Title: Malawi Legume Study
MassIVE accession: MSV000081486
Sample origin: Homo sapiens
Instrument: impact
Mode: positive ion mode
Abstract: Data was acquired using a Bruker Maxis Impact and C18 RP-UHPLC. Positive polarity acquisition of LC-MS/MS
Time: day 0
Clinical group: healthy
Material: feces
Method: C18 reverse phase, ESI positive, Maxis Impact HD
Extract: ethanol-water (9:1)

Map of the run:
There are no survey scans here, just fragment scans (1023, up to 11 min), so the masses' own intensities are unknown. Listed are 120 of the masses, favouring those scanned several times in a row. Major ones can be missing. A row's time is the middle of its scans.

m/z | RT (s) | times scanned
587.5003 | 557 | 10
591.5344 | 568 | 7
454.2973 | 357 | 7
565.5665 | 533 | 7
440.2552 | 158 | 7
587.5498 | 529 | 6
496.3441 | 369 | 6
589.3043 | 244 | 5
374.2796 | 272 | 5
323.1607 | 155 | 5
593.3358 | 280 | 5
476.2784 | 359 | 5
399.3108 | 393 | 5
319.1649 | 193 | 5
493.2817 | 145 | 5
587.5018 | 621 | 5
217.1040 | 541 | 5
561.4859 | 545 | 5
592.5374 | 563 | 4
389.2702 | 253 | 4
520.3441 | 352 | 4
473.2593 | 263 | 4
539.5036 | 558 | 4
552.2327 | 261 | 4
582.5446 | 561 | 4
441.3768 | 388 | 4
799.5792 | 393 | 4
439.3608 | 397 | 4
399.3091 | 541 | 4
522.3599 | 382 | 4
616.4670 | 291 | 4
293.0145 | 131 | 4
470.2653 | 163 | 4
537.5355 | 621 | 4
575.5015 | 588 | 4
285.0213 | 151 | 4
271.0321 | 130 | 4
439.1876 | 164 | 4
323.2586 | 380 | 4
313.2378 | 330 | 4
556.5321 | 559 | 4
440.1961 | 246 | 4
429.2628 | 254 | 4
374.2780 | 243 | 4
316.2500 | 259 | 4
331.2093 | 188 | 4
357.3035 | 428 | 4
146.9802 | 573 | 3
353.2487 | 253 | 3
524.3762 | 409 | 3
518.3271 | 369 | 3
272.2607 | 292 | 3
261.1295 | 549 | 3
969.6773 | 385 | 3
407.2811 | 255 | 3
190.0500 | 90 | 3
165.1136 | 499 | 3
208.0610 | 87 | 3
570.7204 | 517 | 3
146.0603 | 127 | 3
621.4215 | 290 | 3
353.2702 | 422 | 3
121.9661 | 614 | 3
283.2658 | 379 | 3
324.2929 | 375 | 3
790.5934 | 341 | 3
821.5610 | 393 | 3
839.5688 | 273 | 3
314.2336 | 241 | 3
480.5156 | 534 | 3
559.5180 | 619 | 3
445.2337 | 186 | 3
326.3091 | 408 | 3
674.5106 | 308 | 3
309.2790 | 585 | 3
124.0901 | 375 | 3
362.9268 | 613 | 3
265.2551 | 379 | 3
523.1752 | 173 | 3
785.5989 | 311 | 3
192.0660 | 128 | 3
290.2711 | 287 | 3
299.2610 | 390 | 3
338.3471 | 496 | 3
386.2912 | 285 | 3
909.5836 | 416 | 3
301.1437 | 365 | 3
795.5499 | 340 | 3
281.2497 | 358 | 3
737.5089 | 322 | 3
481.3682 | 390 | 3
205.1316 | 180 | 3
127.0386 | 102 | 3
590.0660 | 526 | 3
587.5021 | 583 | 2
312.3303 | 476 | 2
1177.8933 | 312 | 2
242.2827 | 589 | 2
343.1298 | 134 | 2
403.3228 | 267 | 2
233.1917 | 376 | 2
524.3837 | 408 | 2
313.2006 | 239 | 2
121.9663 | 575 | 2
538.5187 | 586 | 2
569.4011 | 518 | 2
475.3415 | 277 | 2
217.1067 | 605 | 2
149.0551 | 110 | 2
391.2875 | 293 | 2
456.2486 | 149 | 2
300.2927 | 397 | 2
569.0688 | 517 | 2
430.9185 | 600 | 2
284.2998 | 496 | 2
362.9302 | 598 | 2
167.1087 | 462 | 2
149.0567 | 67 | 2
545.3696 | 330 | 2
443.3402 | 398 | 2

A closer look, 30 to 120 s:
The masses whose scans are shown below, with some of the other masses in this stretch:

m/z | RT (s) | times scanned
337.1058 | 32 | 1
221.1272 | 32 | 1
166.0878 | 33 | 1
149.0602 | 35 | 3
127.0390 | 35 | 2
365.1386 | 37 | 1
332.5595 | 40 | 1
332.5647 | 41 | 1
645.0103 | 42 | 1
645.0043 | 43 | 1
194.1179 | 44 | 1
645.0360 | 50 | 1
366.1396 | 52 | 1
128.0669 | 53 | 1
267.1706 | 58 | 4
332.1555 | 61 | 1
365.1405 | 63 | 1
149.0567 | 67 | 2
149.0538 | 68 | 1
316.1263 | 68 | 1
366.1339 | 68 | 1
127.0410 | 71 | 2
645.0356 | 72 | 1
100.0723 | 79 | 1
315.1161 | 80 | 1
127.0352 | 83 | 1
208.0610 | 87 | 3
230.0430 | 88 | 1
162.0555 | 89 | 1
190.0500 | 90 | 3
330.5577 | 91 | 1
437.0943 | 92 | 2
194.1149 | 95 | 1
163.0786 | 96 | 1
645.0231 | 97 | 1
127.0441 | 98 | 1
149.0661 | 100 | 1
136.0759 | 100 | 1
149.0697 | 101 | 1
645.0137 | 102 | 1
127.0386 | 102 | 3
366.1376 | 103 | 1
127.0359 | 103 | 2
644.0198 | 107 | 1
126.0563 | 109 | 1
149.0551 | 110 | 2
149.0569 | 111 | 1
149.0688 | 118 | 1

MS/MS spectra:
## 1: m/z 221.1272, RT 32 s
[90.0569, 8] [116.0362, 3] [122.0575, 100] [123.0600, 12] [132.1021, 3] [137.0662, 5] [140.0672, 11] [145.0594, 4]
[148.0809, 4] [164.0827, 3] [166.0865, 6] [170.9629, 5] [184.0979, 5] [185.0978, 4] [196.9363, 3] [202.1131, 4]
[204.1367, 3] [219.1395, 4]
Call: Best ion formula, uncertain: C10H18N2NaO2+. This spectrum alone may not be enough to confirm it.
Assigned peaks:
- 166.0865: C9H12NO2+
- 140.0672: C5H11NNaO2+
- 122.0575: C5H9NNaO+

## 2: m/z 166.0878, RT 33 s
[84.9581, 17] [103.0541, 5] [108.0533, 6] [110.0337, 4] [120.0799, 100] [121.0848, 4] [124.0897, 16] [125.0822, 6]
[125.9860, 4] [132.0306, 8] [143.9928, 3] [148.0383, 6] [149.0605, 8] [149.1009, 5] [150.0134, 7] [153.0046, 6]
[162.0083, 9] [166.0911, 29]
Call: Likely formula C9H11NO2 ([M+H]+, ion C9H12NO2+). A better scan would help confirm this.
Assigned peaks:
- 149.0605: C9H9O2+
- 120.0799: C8H10N+
- 103.0541: C8H7+
Possible structures (probability):
- Phenylalanine, NC(Cc1ccccc1)C(=O)O as [M+H]+ 0.09
- Cinnamic acid, O=C(O)C=Cc1ccccc1 as [M+NH4]+ 0.04
- 2,3,4,5-tetrahydro-1H-indole-2-carboxylic acid, O=C(O)C1CC2=C(C=CCC2)N1 as [M+H]+ 0.04
- none of these 0.83

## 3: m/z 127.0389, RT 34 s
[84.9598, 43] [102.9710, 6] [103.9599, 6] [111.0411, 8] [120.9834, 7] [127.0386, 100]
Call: Best ion formula, uncertain: C6H7O3+. A better scan would help confirm this.

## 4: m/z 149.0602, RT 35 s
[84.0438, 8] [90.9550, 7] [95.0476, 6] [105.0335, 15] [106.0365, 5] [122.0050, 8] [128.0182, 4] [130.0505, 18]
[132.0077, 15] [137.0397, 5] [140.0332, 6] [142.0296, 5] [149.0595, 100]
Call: The ion is C9H9O2+. A better scan would help confirm this.

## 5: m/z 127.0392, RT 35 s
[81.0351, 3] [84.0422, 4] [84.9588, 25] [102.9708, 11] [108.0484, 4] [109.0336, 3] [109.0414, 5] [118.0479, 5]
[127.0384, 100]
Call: Best ion formula, uncertain: C6H7O3+.

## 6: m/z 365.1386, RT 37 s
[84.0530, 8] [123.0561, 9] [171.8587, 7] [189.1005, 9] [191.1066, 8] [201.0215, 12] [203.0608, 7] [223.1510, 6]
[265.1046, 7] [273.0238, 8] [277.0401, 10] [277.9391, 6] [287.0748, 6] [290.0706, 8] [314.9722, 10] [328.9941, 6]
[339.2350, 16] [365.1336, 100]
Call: The ion is C20H22NaO5+. Another ion of the same compound would help confirm this.

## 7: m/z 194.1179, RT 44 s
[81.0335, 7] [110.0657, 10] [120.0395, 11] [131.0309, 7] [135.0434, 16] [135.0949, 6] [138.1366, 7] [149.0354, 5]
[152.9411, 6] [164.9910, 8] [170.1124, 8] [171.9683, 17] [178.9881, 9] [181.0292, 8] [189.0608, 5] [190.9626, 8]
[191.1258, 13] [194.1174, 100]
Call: Best ion formula, uncertain: C11H16NO2+. A better scan would help confirm this.

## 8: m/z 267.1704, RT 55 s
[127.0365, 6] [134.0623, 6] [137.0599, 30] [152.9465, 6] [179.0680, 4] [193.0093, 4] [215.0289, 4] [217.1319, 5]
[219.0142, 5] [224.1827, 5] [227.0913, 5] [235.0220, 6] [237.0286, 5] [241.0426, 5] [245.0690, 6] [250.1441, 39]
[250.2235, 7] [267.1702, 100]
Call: Likely formula C14H22N2O3 ([M+H]+, ion C14H23N2O3+). A better scan would help confirm this.
Assigned peaks:
- 267.1702: C14H23N2O3+ precursor
- 250.1441: C14H20NO3+
- 217.1319: C13H17N2O+
- 137.0599: C8H9O2+
Possible structures for C14H22N2O3 [M+H]+ (probability):
- COc1cc(CCC(=O)NCCCCN)ccc1O 0.15
- none of these 0.85

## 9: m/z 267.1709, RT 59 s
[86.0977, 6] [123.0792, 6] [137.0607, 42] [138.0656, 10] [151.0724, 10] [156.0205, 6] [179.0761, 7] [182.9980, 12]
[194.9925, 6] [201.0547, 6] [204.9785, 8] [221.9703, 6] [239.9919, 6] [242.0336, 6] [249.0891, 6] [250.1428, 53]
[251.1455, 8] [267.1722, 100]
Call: Likely formula C14H22N2O3 ([M+H]+, ion C14H23N2O3+). A better scan would help confirm this.
Assigned peaks:
- 267.1722: C14H23N2O3+ precursor
- 250.1428: C14H20NO3+
- 137.0607: C8H9O2+
- 123.0792: C8H11O+
- 86.0977: C5H12N+
Possible structures for C14H22N2O3 [M+H]+ (probability):
- COc1cc(CCC(=O)NCCCCN)ccc1O 0.12
- N-(5-aminopentyl)-3-(3,4-dihydroxyphenyl)propanamide, NCCCCCNC(=O)CCc1ccc(O)c(O)c1 0.03
- none of these 0.85

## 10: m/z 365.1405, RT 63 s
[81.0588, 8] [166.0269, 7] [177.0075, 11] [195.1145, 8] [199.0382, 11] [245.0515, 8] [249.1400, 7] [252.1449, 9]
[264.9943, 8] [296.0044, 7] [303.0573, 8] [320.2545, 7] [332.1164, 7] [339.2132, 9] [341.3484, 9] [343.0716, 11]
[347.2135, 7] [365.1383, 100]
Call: Best ion formula, uncertain: C20H22NaO5+. Another ion of the same compound would help confirm this.

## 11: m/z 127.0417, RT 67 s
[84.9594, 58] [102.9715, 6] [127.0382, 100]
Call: Likely inorganic or metal-containing ion. A better scan would help confirm this.

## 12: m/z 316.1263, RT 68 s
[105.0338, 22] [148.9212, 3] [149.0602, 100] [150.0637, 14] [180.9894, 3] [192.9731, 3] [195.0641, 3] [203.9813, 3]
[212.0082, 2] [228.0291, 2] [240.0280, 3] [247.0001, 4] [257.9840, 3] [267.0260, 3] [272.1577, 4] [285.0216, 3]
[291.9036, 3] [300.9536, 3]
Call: Best ion formula, uncertain: C18H19O5+. The selected precursor is its M+1 isotope peak.

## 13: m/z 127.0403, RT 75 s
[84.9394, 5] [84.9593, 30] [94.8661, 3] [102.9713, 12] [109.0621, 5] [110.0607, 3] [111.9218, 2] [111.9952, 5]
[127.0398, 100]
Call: Likely inorganic or metal-containing ion.

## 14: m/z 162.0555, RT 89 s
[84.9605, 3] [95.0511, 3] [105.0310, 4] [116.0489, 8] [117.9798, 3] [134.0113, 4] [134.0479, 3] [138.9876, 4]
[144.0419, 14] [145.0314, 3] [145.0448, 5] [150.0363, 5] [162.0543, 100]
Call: Best ion formula, uncertain: C9H8NO2+. May be an in-source fragment.

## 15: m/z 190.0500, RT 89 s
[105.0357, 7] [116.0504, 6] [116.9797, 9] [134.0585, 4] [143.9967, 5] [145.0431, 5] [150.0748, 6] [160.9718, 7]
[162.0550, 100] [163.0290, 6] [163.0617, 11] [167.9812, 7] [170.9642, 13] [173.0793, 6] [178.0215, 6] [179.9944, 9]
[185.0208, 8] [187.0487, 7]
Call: Likely formula C10H7NO3 ([M+H]+, ion C10H8NO3+). A better scan would help confirm this.
Assigned peaks:
- 162.0550: C9H8NO2+
- 116.0504: C8H6N+
Possible structures for C10H7NO3 [M+H]+ (probability):
- Kynurenic acid, O=C(O)c1cc(=O)c2ccccc2[nH]1 0.12
- none of these 0.88

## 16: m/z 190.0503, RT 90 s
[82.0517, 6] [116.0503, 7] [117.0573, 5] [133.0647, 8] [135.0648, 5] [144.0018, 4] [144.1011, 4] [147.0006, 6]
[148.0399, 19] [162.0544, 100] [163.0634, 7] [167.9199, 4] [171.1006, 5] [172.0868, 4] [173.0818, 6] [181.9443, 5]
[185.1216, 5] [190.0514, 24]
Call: Likely formula C10H7NO3 ([M+H]+, ion C10H8NO3+). A better scan would help confirm this.
Assigned peaks:
- 190.0514: C10H8NO3+ precursor
- 162.0544: C9H8NO2+
- 148.0399: C8H6NO2+
- 116.0503: C8H6N+
Possible structures for C10H7NO3 [M+H]+ (probability):
- Kynurenic acid, O=C(O)c1cc(=O)c2ccccc2[nH]1 0.12
- none of these 0.88

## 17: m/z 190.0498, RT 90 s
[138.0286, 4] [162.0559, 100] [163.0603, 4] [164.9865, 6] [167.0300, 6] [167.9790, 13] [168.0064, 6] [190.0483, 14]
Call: Tentatively Kynurenic acid, O=C(O)c1cc(=O)c2ccccc2[nH]1 (C10H7NO3, [M+H]+). A better scan would help confirm this.
Assigned peaks:
- 190.0483: C10H8NO3+ precursor
- 162.0559: C9H8NO2+
Possible structures for C10H7NO3 [M+H]+ (probability):
- Kynurenic acid, O=C(O)c1cc(=O)c2ccccc2[nH]1 0.68
- none of these 0.32

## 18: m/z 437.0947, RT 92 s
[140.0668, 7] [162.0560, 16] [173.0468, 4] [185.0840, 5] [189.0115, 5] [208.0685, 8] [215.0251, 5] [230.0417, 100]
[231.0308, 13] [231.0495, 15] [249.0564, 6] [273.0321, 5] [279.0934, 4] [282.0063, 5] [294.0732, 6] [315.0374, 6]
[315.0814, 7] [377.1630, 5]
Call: Best ion formula, uncertain: C20H18N2NaO8+. A better scan would help confirm this.
Assigned peaks:
- 294.0732: C15H13NNaO4+
- 230.0417: C10H9NNaO4+
- 189.0115: C3H6N2NaO6+
- 162.0560: C9H8NO2+

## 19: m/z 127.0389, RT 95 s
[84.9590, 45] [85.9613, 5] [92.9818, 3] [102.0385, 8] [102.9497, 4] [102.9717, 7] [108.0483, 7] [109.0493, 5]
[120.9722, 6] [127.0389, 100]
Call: Best ion formula, uncertain: C6H7O3+. A better scan would help confirm this.

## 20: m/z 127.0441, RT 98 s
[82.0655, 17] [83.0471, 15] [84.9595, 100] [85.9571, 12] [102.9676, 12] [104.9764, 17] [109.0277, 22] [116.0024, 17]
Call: Likely inorganic or metal-containing ion. A better scan would help confirm this.

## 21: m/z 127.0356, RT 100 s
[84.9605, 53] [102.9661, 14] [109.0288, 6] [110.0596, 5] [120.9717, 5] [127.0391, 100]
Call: Likely inorganic or metal-containing ion.

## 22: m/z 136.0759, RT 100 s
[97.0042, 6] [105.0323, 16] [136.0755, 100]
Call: The ion is C8H10NO+. A better scan would help confirm this.
Assigned peaks:
- 136.0755: C8H10NO+ precursor
- 105.0323: C7H5O+

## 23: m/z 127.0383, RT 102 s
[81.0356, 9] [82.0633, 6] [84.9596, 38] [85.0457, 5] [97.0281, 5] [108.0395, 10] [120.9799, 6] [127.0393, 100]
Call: Likely inorganic or metal-containing ion. A better scan would help confirm this.

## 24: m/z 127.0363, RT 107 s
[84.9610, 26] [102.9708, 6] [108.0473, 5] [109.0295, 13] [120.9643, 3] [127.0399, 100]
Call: Likely inorganic or metal-containing ion. A better scan would help confirm this.

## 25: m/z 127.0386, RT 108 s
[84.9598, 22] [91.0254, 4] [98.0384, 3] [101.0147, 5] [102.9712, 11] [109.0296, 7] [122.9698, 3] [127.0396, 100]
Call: Best ion formula, uncertain: C6H7O3+. A better scan would help confirm this.

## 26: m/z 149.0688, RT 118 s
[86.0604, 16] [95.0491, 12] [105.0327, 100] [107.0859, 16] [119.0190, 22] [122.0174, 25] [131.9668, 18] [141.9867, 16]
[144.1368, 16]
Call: By mass alone: 86.0604 C4H8NO+.

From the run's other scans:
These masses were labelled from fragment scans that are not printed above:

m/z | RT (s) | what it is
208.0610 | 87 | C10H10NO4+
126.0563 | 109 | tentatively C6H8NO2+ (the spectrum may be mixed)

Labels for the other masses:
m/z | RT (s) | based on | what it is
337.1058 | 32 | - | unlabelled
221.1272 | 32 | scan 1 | tentatively C10H18N2NaO2+
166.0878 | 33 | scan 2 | probably C9H11NO2 [M+H]+
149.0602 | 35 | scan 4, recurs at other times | probably C9H9O2+ (perhaps background, or a peak's tail)
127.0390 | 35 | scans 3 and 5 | tentatively C6H7O3+
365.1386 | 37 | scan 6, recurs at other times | probably C20H22NaO5+ (perhaps background, or a peak's tail)
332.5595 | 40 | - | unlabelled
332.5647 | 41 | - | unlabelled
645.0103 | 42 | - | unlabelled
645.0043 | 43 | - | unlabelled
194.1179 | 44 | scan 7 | tentatively C11H16NO2+
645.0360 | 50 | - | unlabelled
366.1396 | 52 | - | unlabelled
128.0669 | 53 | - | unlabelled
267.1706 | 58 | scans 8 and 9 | probably C14H22N2O3 [M+H]+
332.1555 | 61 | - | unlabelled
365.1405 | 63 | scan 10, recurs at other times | tentatively C20H22NaO5+ (perhaps background, or a peak's tail)
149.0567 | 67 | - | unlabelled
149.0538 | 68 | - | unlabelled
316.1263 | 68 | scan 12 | perhaps an isotope peak of C18H19O5+
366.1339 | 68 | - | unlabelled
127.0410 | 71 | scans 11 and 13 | probably an inorganic or metal-containing ion
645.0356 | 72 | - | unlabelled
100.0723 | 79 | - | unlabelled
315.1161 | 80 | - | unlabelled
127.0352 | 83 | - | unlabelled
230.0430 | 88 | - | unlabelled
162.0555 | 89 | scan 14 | tentatively C9H8NO2+
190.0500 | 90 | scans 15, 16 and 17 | tentatively Kynurenic acid, C10H7NO3 [M+H]+
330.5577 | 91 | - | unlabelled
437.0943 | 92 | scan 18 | tentatively C20H18N2NaO8+
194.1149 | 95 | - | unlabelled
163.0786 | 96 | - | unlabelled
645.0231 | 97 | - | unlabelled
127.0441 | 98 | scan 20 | probably an inorganic or metal-containing ion
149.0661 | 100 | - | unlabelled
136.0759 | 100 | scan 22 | probably C8H10NO+
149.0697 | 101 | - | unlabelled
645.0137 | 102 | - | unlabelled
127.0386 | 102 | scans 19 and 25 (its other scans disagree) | tentatively C6H7O3+
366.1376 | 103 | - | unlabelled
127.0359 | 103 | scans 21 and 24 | probably an inorganic or metal-containing ion
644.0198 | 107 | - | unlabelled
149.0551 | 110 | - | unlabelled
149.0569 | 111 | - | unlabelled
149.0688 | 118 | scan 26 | unlabelled